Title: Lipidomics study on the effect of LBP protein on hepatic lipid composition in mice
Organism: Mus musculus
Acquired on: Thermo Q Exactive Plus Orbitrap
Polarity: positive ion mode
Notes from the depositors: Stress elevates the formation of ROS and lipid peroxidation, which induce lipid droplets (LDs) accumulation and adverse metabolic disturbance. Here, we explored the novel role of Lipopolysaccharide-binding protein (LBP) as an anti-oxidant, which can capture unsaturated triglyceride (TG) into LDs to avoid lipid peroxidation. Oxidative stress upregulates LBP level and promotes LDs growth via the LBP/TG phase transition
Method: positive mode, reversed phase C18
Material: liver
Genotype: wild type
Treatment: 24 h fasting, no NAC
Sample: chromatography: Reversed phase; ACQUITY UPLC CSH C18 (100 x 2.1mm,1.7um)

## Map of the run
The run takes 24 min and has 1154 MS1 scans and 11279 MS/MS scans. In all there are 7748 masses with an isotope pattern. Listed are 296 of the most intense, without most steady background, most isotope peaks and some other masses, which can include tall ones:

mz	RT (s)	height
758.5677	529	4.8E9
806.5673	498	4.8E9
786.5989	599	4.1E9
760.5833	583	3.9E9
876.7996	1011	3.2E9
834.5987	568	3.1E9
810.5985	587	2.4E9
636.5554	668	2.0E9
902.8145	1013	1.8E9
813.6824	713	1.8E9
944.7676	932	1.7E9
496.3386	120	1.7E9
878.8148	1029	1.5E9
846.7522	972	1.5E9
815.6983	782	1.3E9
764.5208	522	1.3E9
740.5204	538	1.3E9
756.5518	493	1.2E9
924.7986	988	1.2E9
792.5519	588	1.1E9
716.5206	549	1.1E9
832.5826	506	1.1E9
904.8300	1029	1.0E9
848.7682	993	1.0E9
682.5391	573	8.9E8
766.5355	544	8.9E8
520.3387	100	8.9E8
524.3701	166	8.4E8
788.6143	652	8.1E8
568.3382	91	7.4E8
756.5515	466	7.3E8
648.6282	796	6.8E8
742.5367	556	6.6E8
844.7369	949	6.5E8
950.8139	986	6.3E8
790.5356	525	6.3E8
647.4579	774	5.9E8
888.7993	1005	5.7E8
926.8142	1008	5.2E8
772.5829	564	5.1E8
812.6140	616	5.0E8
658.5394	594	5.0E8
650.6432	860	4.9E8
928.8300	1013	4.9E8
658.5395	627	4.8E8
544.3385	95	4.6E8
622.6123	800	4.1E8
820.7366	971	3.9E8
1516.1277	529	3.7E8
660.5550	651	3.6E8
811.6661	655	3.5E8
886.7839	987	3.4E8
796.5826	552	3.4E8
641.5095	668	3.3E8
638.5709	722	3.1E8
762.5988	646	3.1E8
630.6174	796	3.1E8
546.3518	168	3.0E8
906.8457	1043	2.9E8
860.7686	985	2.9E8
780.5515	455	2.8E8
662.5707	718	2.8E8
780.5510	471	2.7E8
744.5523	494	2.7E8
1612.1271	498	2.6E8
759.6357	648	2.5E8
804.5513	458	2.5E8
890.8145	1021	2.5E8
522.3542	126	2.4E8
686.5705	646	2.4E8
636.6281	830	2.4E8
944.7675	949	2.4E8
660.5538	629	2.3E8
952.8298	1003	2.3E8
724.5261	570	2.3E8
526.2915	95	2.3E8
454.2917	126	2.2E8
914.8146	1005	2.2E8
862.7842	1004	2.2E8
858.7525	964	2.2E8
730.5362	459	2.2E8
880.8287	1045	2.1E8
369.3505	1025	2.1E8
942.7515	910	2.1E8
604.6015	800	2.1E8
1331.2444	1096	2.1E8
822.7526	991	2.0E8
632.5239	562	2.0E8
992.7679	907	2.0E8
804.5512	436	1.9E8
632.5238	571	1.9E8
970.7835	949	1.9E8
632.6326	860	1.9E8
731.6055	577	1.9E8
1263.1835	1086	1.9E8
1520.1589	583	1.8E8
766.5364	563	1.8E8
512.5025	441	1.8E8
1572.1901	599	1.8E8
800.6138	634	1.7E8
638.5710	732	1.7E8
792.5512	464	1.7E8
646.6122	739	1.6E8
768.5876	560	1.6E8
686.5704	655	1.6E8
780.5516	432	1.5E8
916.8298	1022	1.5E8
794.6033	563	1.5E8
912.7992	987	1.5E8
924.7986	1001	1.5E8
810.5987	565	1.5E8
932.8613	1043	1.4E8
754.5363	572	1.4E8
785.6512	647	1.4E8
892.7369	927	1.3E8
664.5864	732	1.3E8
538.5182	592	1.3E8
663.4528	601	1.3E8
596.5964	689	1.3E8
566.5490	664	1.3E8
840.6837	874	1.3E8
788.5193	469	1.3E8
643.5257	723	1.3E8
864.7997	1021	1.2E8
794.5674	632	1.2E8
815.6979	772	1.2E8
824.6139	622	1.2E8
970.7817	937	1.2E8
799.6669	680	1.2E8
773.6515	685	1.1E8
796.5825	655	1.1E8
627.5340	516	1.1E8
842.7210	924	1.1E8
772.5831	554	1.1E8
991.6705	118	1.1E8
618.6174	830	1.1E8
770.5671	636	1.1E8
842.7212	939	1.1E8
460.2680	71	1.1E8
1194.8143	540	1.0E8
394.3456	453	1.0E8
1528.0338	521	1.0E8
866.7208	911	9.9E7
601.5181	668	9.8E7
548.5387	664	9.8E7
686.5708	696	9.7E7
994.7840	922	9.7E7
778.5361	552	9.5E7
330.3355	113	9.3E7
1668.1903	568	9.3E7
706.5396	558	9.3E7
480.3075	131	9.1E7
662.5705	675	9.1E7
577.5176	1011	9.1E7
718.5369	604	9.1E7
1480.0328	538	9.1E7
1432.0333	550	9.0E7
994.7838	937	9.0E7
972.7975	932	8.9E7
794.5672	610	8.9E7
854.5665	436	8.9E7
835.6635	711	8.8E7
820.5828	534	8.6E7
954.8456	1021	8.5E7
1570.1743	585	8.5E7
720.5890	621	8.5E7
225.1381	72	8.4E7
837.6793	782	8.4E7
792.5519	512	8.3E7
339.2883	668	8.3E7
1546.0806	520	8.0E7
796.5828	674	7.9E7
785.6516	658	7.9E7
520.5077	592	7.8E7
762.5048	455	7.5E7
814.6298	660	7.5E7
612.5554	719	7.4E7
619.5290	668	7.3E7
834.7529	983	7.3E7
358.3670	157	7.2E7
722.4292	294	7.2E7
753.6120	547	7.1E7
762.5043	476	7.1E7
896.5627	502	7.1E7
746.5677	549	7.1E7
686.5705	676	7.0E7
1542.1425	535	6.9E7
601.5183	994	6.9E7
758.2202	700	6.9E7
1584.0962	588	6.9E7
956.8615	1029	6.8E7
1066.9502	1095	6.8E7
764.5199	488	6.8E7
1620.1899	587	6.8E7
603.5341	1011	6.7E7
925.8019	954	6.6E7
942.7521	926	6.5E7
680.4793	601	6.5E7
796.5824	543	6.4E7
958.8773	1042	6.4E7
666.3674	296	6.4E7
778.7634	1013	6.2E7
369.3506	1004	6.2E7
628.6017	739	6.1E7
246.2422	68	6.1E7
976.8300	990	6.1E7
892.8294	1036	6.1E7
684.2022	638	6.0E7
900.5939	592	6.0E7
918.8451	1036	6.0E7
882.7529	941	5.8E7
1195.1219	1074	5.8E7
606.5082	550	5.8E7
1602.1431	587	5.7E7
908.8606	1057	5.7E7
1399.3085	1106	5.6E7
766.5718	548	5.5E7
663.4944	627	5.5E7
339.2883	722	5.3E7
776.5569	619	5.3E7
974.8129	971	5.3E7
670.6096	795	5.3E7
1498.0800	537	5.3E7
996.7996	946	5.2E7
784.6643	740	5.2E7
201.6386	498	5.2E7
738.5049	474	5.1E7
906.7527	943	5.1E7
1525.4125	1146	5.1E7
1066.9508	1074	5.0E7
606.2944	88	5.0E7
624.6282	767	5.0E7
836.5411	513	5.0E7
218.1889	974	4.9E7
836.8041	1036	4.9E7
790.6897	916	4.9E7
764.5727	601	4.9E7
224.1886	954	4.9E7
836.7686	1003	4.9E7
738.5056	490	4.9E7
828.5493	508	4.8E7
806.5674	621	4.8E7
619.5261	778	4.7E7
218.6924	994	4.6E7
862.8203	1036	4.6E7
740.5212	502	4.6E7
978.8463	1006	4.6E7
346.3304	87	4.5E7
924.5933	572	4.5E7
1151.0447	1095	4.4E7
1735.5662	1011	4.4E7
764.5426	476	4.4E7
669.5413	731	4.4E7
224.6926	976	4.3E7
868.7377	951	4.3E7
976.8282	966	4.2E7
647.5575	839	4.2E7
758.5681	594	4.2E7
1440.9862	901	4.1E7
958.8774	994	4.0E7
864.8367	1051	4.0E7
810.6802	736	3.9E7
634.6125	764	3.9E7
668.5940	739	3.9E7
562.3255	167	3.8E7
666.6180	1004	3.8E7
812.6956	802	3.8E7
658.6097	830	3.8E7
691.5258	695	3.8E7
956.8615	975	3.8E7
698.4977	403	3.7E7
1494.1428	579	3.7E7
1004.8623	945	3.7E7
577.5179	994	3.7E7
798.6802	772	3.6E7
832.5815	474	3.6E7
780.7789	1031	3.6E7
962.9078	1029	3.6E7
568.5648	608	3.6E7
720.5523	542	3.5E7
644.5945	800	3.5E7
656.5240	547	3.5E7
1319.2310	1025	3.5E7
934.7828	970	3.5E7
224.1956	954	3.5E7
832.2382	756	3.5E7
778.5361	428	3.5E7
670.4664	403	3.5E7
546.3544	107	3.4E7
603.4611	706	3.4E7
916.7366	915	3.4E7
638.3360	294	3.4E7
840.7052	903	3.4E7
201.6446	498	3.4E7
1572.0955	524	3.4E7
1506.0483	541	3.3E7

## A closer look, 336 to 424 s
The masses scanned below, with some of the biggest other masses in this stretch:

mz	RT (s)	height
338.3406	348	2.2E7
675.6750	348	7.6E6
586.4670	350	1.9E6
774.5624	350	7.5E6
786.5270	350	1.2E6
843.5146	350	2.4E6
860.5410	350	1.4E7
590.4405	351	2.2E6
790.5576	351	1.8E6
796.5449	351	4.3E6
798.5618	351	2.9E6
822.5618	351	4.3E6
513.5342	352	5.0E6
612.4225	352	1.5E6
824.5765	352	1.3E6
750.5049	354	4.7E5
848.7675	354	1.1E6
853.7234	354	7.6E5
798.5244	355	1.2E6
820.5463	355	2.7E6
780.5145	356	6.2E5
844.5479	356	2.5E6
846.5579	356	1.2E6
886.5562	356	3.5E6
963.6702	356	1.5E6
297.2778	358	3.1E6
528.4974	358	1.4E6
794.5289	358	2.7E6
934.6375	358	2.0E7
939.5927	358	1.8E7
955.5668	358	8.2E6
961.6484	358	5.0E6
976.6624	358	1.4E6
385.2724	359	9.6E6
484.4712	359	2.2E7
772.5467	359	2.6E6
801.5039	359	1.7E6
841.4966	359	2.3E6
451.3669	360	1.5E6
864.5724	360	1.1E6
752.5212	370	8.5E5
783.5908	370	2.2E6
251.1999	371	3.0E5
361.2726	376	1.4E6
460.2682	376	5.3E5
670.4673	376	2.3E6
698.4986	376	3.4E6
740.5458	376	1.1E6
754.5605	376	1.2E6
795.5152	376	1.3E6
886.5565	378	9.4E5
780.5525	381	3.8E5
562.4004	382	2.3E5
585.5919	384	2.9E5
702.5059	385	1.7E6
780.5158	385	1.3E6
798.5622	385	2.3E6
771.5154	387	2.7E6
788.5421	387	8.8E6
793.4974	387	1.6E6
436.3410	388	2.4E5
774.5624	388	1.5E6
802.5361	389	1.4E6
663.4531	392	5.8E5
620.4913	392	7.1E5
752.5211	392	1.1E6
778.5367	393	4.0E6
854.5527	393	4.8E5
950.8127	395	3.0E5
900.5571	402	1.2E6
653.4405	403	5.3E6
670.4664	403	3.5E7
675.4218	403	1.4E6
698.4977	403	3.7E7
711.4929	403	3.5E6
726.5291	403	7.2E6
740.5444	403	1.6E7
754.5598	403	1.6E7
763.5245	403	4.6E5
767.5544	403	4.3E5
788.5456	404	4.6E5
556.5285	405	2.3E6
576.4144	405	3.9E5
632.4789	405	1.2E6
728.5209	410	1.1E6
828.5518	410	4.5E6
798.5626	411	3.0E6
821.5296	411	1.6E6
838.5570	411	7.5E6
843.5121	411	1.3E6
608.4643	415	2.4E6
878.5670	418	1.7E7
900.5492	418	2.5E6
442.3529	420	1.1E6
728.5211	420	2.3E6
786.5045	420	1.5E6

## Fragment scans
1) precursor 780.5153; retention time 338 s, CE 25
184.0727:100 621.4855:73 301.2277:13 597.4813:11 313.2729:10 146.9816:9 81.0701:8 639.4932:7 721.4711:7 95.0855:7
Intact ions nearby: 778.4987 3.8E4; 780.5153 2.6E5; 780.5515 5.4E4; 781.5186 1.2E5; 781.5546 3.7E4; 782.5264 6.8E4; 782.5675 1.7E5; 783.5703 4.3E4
The ion is C43H75NO9P+.
Fragment ions:
  639.4932: C41H68O3P+
  621.4855: C34H70O7P+
  313.2729: C19H37O3+
  184.0727: C5H15NO4P+
  95.0855: C7H11+
  81.0701: C6H9+

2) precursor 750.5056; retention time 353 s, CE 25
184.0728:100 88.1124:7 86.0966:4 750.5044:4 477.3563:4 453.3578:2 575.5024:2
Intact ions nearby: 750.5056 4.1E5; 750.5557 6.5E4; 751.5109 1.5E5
[M+H]+ of PC 34:6, C42H72NO8P (rule-based lipid annotation). Only the total of carbons and double bonds is known.
Fragment ions:
  750.5044: precursor
  184.0728: C5H15NO4P+
  88.1124: C5H14N+
  86.0966: C5H12N+

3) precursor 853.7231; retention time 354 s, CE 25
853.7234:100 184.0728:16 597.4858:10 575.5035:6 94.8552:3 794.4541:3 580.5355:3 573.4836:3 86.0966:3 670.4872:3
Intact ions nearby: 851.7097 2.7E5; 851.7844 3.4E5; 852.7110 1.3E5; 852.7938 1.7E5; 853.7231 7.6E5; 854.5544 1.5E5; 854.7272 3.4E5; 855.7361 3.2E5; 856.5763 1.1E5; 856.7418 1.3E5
By mass alone: 86.0966 C5H12N+.

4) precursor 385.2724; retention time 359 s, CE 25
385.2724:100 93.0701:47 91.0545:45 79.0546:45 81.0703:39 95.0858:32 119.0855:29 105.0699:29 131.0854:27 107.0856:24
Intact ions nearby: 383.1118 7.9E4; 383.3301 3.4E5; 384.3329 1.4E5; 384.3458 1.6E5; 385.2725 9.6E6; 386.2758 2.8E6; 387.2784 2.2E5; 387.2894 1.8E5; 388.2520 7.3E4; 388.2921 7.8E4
The ion is C25H37O3+.
Fragment ions:
  385.2724: precursor
  131.0854: C10H11+
  119.0855: C9H11+
  107.0856: C8H11+
  105.0699: C8H9+
  95.0858: C7H11+
  93.0701: C7H9+
  91.0545: C7H7+
  81.0703: C6H9+
  79.0546: C6H7+

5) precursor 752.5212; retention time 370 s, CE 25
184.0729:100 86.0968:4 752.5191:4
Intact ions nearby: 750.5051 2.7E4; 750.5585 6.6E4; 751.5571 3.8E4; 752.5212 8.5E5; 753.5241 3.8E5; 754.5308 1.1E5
[M+H]+ of PC 34:5, C42H74NO8P.
Fragment ions:
  752.5191: precursor
  184.0729: C5H15NO4P+
  86.0968: C5H12N+

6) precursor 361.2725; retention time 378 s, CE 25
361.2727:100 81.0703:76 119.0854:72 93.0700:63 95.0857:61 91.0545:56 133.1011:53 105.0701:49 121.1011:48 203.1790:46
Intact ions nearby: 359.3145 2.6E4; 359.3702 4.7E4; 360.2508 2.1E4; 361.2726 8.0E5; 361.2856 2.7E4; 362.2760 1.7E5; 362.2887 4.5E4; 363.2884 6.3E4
The ion is C23H37O3+.
Fragment ions:
  361.2727: precursor
  203.1790: C15H23+
  133.1011: C10H13+
  121.1011: C9H13+
  119.0854: C9H11+
  105.0701: C8H9+
  95.0857: C7H11+
  93.0700: C7H9+
  91.0545: C7H7+
  81.0703: C6H9+

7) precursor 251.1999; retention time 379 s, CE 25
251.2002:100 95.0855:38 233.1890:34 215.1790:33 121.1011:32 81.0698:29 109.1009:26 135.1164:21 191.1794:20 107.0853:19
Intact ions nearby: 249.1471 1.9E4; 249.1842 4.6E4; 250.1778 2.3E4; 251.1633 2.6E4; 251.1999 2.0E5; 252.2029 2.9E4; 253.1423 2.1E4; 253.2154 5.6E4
The ion is C16H27O2+.
Fragment ions:
  251.2002: precursor
  215.1790: C16H23+ (loss of 2 H2O)
  191.1794: C14H23+ (loss of C2H4O2)
  135.1164: C10H15+
  121.1011: C9H13+
  109.1009: C8H13+
  107.0853: C8H11+
  95.0855: C7H11+
  81.0698: C6H9+

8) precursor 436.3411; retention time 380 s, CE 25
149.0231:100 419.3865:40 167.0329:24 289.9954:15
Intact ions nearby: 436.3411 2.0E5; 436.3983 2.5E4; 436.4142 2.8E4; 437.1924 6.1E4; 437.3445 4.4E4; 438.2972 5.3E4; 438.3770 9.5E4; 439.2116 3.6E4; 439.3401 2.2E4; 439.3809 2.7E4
The ion is C26H46NO4+.
Chance of each structure for C26H42O4 [M+NH4]+:
  Dinonyl phthalate, CCCCCCCCCOC(=O)c1ccccc1C(=O)OCCCCCCCCC: 0.23
  2-octadecoxycarbonylbenzoic acid, CCCCCCCCCCCCCCCCCCOC(=O)c1ccccc1C(=O)O: 0.08
  Octyl decyl phthalate, CCCCCCCCCCOC(=O)c1ccccc1C(=O)OCCCCCCCC: 0.06
  bis(2-ethylheptyl) benzene-1,2-dicarboxylate, CCCCCC(CC)COC(=O)c1ccccc1C(=O)OCC(CC)CCCCC: 0.05
  2-(11-methylheptadecoxycarbonyl)benzoic acid, CCCCCCC(C)CCCCCCCCCCOC(=O)c1ccccc1C(=O)O: 0.04
  none of these: 0.54
Fragment ions:
  149.0231: C8H5O3+

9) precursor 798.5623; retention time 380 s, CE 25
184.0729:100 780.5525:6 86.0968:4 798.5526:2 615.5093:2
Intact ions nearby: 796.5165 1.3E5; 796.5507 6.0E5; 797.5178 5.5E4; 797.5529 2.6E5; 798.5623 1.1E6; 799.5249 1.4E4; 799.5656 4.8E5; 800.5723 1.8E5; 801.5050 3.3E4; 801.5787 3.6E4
[M+H]+ of PC 36:4;O, C44H80NO9P.
Fragment ions:
  780.5525: C44H79NO8P+ (loss of H2O)
  184.0729: C5H15NO4P+
  86.0968: C5H12N+

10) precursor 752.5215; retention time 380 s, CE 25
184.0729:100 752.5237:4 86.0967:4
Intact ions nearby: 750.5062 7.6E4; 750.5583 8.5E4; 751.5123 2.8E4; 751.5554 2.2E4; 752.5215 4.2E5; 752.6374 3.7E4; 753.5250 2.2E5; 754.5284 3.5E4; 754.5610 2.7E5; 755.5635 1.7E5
[M+H]+ of PC 34:5, C42H74NO8P.
Fragment ions:
  752.5237: precursor
  184.0729: C5H15NO4P+
  86.0967: C5H12N+

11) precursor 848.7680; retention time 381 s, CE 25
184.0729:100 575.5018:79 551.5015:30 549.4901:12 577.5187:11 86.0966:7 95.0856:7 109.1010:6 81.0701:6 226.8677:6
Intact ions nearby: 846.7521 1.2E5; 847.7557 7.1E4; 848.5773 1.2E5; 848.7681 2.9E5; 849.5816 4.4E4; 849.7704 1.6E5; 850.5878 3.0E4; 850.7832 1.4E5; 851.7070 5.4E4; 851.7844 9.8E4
triacylglycerol; TG 50:2; C53H98O6; [M+NH4]+.
Fragment ions:
  577.5187: C37H69O4+
  575.5018: C37H67O4+
  549.4901: C35H65O4+
  109.1010: C8H13+
  95.0856: C7H11+
  81.0701: C6H9+

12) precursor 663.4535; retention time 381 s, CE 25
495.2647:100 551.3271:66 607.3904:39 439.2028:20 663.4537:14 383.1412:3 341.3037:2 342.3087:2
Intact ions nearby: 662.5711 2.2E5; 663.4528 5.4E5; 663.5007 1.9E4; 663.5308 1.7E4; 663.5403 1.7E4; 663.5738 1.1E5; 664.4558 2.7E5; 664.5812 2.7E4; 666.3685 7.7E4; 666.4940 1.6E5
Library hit: Tris(2,4-di-tert-butylphenyl)phosphate; C42H63O4P; [M+H]+; CC(C)(C)c1ccc(OP(=O)(Oc2ccc(C(C)(C)C)cc2C(C)(C)C)Oc2ccc(C(C)(C)C)cc2C(C)(C)C)c(C(C)(C)C)c1.
Fragment ions:
  663.4537: precursor
  607.3904: C38H56O4P+ (loss of C4H8)
  551.3271: C34H48O4P+
  495.2647: C30H40O4P+
  439.2028: C26H32O4P+
  383.1412: C22H24O4P+

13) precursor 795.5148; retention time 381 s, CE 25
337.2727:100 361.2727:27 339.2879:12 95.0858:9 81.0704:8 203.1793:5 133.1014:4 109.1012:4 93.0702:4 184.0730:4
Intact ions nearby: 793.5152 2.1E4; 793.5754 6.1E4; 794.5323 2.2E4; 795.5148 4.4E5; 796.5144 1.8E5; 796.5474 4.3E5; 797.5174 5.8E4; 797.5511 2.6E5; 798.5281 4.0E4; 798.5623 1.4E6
Ion formula probably C44H76O10P+.
Fragment ions:
  361.2727: C23H37O3+
  337.2727: C21H37O3+
  203.1793: C15H23+
  133.1014: C10H13+
  109.1012: C8H13+
  95.0858: C7H11+
  93.0702: C7H9+
  81.0704: C6H9+

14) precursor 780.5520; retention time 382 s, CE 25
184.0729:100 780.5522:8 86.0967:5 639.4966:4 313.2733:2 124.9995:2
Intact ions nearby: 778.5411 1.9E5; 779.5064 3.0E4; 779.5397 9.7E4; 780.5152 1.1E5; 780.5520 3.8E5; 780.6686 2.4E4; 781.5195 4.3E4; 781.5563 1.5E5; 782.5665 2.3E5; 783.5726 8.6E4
Ion formula probably C42H80NNaO8P+. Class: Glycerophospholipids. Another ion of the same compound would help confirm this.
Fragment ions:
  780.5522: precursor
  86.0967: C5H12N+

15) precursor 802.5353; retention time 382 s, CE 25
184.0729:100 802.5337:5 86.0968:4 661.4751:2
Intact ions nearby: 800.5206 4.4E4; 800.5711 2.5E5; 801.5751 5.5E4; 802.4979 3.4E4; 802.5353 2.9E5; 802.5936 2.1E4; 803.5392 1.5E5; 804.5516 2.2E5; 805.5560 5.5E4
The ion is C44H78NNaO8P+. Class: Glycerophospholipids. Another ion of the same compound would help confirm this.

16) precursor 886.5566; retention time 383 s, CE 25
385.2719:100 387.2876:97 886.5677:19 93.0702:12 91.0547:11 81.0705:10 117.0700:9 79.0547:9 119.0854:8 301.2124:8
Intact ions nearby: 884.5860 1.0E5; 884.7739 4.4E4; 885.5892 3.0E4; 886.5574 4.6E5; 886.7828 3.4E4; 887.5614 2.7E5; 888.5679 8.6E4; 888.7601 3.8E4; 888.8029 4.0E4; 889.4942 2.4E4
The ion is C50H81NO10P+.
Fragment ions:
  886.5677: precursor
  385.2719: C18H42O6P+
  119.0854: C9H11+
  117.0700: C9H9+
  93.0702: C7H9+
  91.0547: C7H7+
  81.0705: C6H9+
  79.0547: C6H7+

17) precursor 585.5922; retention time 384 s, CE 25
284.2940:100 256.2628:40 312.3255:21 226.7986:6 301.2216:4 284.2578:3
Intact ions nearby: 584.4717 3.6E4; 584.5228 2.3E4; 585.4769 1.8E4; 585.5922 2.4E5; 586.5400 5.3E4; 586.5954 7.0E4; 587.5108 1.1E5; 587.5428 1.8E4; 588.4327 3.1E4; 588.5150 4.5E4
Tentative formulas, best first: C36H77N2O3+, score 0.90. The first would be C36H76N2O3 as [M+H]+. Under C36H77N2O3+: fragments: 312.3255 C20H42NO+, 284.2940 C18H38NO+, 256.2628 C16H34NO+.

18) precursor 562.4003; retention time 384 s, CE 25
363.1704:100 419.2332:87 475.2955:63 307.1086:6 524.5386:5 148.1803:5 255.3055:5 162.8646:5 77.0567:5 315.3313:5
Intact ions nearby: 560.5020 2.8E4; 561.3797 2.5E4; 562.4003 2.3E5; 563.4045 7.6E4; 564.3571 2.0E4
Tentative formulas, best first: C35H52N3O3+, score 0.09.

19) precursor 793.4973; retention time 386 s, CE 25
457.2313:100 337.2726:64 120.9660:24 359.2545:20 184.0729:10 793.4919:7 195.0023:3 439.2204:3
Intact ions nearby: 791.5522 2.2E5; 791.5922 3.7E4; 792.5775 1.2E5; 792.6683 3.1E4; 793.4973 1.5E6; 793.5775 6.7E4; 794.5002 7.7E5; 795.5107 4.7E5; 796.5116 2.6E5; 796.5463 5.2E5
C42H75NaO10P+; most likely C42H75O10P as [M+Na]+. No structure assigned. Class: Glycerophospholipids.
Fragment ions:
  793.4919: precursor
  457.2313: C21H39NaO7P+
  359.2545: C21H36NaO3+
  337.2726: C19H38NaO3+

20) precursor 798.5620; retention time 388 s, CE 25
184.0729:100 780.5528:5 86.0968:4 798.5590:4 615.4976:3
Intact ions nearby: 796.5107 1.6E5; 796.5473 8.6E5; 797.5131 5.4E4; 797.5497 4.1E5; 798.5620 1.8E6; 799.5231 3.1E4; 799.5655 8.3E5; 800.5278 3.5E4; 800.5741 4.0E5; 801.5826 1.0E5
[M+H]+ of PC 36:4;O, C44H80NO9P.
Fragment ions:
  798.5590: precursor
  780.5528: C44H79NO8P+ (loss of H2O)
  184.0729: C5H15NO4P+
  86.0968: C5H12N+

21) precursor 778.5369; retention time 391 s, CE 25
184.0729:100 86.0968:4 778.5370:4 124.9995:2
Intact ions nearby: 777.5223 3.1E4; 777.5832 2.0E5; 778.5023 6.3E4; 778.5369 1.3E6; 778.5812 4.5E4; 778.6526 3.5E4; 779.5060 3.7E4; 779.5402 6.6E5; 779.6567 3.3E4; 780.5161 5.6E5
C44H77NO8P+; most likely C44H76NO8P as [M+H]+. No structure assigned.
Fragment ions:
  778.5370: precursor
  184.0729: C5H15NO4P+
  86.0968: C5H12N+

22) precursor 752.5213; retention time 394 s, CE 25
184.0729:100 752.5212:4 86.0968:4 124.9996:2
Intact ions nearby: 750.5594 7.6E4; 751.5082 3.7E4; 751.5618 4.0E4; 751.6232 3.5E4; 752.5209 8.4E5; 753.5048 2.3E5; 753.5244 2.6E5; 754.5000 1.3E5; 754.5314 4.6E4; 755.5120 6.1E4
[M+H]+ of PC 34:5, C42H74NO8P.
Fragment ions:
  752.5212: precursor
  184.0729: C5H15NO4P+

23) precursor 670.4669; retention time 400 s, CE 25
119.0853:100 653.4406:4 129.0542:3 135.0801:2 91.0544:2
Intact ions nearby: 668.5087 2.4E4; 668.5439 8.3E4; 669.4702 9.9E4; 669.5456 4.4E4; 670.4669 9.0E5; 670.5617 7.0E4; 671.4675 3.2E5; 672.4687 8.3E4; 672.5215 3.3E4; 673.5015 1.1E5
Ion formula probably C40H64NO7+.
Fragment ions:
  119.0853: C9H11+

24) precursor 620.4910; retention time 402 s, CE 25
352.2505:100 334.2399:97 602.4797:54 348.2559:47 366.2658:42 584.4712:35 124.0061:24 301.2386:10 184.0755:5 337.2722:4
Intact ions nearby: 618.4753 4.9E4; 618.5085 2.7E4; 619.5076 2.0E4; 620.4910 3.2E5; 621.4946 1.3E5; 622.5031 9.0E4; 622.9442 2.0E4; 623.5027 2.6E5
Ion formula probably C34H70NO6S+.
Fragment ions:
  602.4797: C34H68NO5S+ (loss of H2O)
  584.4712: C34H66NO4S+ (loss of 2 H2O)
  352.2505: C17H38NO4S+
  348.2559: C18H38NO3S+
  301.2386: C17H33O4+
  124.0061: C2H6NO3S+

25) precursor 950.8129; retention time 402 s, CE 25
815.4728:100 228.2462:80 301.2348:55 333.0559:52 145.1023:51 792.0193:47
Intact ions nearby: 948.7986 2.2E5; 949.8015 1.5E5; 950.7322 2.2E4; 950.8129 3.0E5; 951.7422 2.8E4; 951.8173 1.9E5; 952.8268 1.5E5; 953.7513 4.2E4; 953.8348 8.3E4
Ion formula probably C59H109NNaO6+. Another ion of the same compound would help confirm this.

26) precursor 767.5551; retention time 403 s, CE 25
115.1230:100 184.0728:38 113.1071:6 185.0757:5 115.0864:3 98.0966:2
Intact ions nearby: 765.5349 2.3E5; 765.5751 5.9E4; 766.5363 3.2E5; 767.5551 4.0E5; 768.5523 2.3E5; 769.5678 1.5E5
By mass alone: 115.1230 C6H15N2+, 113.1071 C6H13N2+.

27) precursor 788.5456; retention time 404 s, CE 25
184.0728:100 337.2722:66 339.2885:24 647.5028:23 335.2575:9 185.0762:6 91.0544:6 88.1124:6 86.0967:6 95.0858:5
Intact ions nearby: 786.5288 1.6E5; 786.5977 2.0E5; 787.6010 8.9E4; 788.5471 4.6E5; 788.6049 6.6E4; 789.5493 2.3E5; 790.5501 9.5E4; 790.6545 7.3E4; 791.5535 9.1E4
The ion is C42H79NO10P+. A better scan would help confirm this.
Fragment ions:
  647.5028: C36H72O7P+
  339.2885: C21H39O3+
  335.2575: C21H35O3+
  184.0728: C5H15NO4P+
  95.0858: C7H11+
  91.0544: C7H7+

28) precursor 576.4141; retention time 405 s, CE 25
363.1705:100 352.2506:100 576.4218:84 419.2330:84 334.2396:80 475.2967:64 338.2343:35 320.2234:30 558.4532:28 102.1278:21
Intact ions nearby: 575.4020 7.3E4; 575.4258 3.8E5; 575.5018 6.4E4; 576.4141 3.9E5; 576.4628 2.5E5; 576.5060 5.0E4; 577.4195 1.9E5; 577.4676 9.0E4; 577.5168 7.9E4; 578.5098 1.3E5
By mass alone: 102.1278 C6H16N+.

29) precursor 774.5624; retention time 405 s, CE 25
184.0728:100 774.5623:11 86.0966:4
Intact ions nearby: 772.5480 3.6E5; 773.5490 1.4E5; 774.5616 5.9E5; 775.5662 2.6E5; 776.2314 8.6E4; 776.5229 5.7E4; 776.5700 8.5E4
Probably PC 34:2;O, C42H80NO9P, as [M+H]+.
Fragment ions:
  774.5623: precursor
  184.0728: C5H15NO4P+
  86.0966: C5H12N+

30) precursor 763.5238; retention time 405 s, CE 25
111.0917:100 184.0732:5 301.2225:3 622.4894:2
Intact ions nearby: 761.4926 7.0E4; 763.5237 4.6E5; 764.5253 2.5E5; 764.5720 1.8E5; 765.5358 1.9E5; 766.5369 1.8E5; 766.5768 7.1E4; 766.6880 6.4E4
The ion is C42H77NaO8P+. Another ion of the same compound would help confirm this. Much of the strong signal is not assigned to this ion.

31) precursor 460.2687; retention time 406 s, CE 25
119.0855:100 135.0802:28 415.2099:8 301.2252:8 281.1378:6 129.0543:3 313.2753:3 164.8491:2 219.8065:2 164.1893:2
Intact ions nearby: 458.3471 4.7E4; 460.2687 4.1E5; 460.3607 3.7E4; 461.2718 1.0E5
Tentative formulas, best first: C26H38NO6+, score 0.80. Under C26H38NO6+: assigned ions: 281.1378 C15H21O5+, 135.0802 C9H11O+, 119.0855 C9H11+.

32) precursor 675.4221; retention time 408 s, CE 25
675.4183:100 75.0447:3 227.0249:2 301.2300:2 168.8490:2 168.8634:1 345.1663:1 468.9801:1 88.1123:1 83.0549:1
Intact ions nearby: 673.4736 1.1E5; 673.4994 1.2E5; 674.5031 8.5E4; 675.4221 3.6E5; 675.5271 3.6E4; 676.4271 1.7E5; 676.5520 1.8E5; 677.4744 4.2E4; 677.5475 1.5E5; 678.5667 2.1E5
Appears at about the same time as scan 23, and the two masses fit one molecule, C40H60O7, as [M+NH4]+ there and [M+Na]+ here. From this scan alone: By mass alone: 88.1123 C5H14N+, 75.0447 C3H7O2+.

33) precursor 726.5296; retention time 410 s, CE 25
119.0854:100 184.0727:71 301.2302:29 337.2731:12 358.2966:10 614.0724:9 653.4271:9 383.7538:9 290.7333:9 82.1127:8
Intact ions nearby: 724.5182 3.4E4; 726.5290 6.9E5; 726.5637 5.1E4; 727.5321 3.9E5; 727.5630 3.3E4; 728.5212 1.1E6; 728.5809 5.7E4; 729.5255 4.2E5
Tentative formulas, best first: C37H77NO10P+, score 0.24. By mass alone: 119.0854 C9H11+.

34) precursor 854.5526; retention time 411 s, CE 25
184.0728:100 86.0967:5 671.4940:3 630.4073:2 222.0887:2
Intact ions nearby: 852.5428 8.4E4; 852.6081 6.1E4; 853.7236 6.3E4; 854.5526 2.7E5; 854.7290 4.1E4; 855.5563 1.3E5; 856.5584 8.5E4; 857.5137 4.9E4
Ion formula probably C46H81NO11P+.
Fragment ions:
  184.0728: C5H15NO4P+
  86.0967: C5H12N+

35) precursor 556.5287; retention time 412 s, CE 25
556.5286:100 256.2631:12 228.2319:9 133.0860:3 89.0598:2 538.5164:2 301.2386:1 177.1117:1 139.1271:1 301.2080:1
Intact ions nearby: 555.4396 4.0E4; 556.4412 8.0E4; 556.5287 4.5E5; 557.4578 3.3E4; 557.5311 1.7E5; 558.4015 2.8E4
Probably Cer 34:0;O3, C34H69NO4, as [M+H]+.
Fragment ions:
  556.5286: precursor
  301.2386: C17H33O4+
  256.2631: C16H34NO+
  228.2319: C14H30NO+

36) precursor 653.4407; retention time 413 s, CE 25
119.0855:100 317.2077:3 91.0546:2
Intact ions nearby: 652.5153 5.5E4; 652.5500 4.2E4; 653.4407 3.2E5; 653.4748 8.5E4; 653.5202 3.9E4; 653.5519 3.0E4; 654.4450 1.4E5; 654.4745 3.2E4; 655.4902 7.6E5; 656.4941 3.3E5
This mass peaks at the same time as that of scan 23, and the two masses fit one molecule, C40H60O7, as [M+NH4]+ there and [M+H]+ here. The ion is then C40H61O7+.
Fragment ions:
  119.0855: C9H11+

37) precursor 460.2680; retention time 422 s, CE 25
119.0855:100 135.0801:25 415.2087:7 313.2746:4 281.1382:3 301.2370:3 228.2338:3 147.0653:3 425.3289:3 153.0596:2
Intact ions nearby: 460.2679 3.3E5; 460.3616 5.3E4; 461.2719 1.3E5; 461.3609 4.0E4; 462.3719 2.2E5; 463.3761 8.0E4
Tentative formulas, best first: C26H38NO6+, score 0.78. Under C26H38NO6+: fragments: 135.0801 C9H11O+, 119.0855 C9H11+.

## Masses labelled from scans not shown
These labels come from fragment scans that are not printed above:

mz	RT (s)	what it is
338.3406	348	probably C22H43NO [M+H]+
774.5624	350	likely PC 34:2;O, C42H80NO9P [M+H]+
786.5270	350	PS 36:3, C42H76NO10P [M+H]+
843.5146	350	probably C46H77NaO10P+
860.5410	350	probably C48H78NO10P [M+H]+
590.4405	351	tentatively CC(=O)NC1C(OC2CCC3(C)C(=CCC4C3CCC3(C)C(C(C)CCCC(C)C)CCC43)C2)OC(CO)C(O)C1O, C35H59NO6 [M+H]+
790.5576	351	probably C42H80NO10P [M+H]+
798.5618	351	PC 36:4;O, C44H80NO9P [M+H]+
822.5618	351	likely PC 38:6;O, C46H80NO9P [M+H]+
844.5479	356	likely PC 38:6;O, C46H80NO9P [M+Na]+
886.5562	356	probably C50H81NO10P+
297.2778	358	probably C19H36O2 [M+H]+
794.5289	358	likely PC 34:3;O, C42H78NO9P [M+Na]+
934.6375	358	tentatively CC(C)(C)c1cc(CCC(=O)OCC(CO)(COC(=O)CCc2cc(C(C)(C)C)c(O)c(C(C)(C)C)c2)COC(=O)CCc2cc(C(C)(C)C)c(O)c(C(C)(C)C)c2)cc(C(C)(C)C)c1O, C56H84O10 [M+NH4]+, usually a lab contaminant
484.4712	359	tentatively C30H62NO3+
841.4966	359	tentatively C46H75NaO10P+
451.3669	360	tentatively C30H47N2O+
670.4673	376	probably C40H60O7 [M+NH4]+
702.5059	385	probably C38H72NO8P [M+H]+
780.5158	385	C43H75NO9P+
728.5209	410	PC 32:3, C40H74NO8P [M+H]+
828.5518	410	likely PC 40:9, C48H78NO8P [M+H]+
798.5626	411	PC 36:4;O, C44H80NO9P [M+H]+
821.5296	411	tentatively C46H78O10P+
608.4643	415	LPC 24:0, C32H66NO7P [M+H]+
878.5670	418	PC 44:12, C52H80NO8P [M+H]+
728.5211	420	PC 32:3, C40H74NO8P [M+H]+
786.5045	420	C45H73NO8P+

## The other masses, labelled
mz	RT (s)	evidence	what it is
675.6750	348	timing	probably [2M+H]+ of the molecule that gives 338.3406 (C22H43NO)
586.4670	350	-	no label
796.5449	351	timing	probably [M+Na]+ of the molecule that gives 774.5624 (likely PC 34:2;O)
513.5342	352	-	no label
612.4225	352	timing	probably [M+Na]+ of the molecule that gives 590.4405 (C35H59NO6)
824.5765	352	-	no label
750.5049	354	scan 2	PC 34:6, C42H72NO8P [M+H]+
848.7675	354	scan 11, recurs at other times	TG 50:2, C53H98O6 [M+NH4]+ (perhaps background, or a peak's tail)
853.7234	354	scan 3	no label
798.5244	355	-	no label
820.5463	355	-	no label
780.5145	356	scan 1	C43H75NO9P+
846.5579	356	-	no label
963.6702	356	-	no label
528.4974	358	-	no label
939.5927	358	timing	probably [M+Na]+ of the molecule that gives 934.6375 (C56H84O10), usually a lab contaminant
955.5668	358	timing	probably [M+K]+ of the molecule that gives 934.6375 (C56H84O10), usually a lab contaminant
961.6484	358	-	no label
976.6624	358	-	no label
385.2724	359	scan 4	C25H37O3+
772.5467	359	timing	probably [M+H]+ of the molecule that gives 794.5289 (likely PC 34:3;O)
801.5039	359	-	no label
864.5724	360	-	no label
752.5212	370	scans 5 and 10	PC 34:5, C42H74NO8P [M+H]+
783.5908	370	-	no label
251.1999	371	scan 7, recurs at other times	C16H27O2+ (perhaps background, or a peak's tail)
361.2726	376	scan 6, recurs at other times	C23H37O3+ (perhaps background, or a peak's tail)
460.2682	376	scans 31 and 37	no label
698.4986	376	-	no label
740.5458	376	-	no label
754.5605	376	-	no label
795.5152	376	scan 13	tentatively C44H76O10P+
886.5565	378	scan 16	C50H81NO10P+
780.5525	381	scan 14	tentatively C42H80NNaO8P+
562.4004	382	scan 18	no label
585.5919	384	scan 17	no label
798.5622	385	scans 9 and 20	PC 36:4;O, C44H80NO9P [M+H]+
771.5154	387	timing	probably [M+H]+ of the molecule that gives 793.4974 (C42H75O10P)
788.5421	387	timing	probably [M+NH4]+ of the molecule that gives 793.4974 (C42H75O10P)
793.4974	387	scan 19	probably C42H75O10P [M+Na]+
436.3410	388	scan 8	C26H46NO4+
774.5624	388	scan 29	likely PC 34:2;O, C42H80NO9P [M+H]+
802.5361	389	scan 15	probably C44H78NNaO8P+
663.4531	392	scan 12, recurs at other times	putatively Tris(2,4-di-tert-butylphenyl)phosphate, C42H63O4P [M+H]+, usually a lab contaminant (perhaps background, or a peak's tail)
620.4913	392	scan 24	tentatively C34H70NO6S+
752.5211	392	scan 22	PC 34:5, C42H74NO8P [M+H]+
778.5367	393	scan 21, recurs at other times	probably C44H76NO8P [M+H]+ (perhaps background, or a peak's tail)
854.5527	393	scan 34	tentatively C46H81NO11P+
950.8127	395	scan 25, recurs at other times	tentatively C59H109NNaO6+ (perhaps background, or a peak's tail)
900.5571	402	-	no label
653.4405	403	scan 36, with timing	probably [M+H]+ of the molecule that gives 670.4664 (tentatively C40H60O7)
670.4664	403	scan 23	tentatively C40H64NO7+, which with 653.4405 and 675.4218 fits [M+NH4]+ of C40H60O7
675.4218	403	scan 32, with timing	probably [M+Na]+ of the molecule that gives 670.4664 (tentatively C40H60O7)
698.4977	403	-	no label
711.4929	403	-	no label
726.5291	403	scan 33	no label
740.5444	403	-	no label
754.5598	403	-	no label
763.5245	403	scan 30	probably C42H77NaO8P+ (the spectrum may be mixed)
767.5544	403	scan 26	no label
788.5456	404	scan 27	probably C42H79NO10P+
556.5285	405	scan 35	likely Cer 34:0;O3, C34H69NO4 [M+H]+
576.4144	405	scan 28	no label
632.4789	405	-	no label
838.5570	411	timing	probably [M+NH4]+ of the molecule that gives 821.5296 (tentatively C46H77O10P)
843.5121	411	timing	probably [M+Na]+ of the molecule that gives 821.5296 (tentatively C46H77O10P)
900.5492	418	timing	probably [M+Na]+ of the molecule that gives 878.5670 (PC 44:12)
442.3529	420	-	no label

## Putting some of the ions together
- At 348 s, 2 masses probably come from one molecule, C22H43NO: 338.3406 [M+H]+ and 675.6750 [2M+H]+.
- At 350 s, 2 masses probably come from one molecule, likely PC 34:2;O (C42H80NO9P): 774.5624 [M+H]+ and 796.5449 [M+Na]+.
- At 351 s, 2 masses probably come from one molecule, tentatively CC(=O)NC1C(OC2CCC3(C)C(=CCC4C3CCC3(C)C(C(C)CCCC(C)C)CCC43)C2)OC(CO)C(O)C1O (C35H59NO6): 590.4405 [M+H]+ and 612.4225 [M+Na]+.
- At 358 s, 2 masses probably come from one molecule, likely PC 34:3;O (C42H78NO9P): 794.5289 [M+Na]+ and 772.5467 [M+H]+.
- At 358 s, 3 masses probably come from one molecule, tentatively CC(C)(C)c1cc(CCC(=O)OCC(CO)(COC(=O)CCc2cc(C(C)(C)C)c(O)c(C(C)(C)C)c2)COC(=O)CCc2cc(C(C)(C)C)c(O)c(C(C)(C)C)c2)cc(C(C)(C)C)c1O (C56H84O10), usually a lab contaminant: 934.6375 [M+NH4]+, 939.5927 [M+Na]+ and 955.5668 [M+K]+.
- At 387 s, 3 masses probably come from one molecule, C42H75O10P: 793.4974 [M+Na]+, 771.5154 [M+H]+ and 788.5421 [M+NH4]+.
- At 403 s, 3 masses probably come from one molecule, C40H60O7: 670.4664 [M+NH4]+, 653.4405 [M+H]+ and 675.4218 [M+Na]+.
- At 411 s, 3 masses probably come from one molecule, C46H77O10P: 821.5296 [M+H]+, 843.5121 [M+Na]+ and 838.5570 [M+NH4]+.
- At 418 s, 2 masses probably come from one molecule, PC 44:12 (C52H80NO8P): 878.5670 [M+H]+ and 900.5492 [M+Na]+.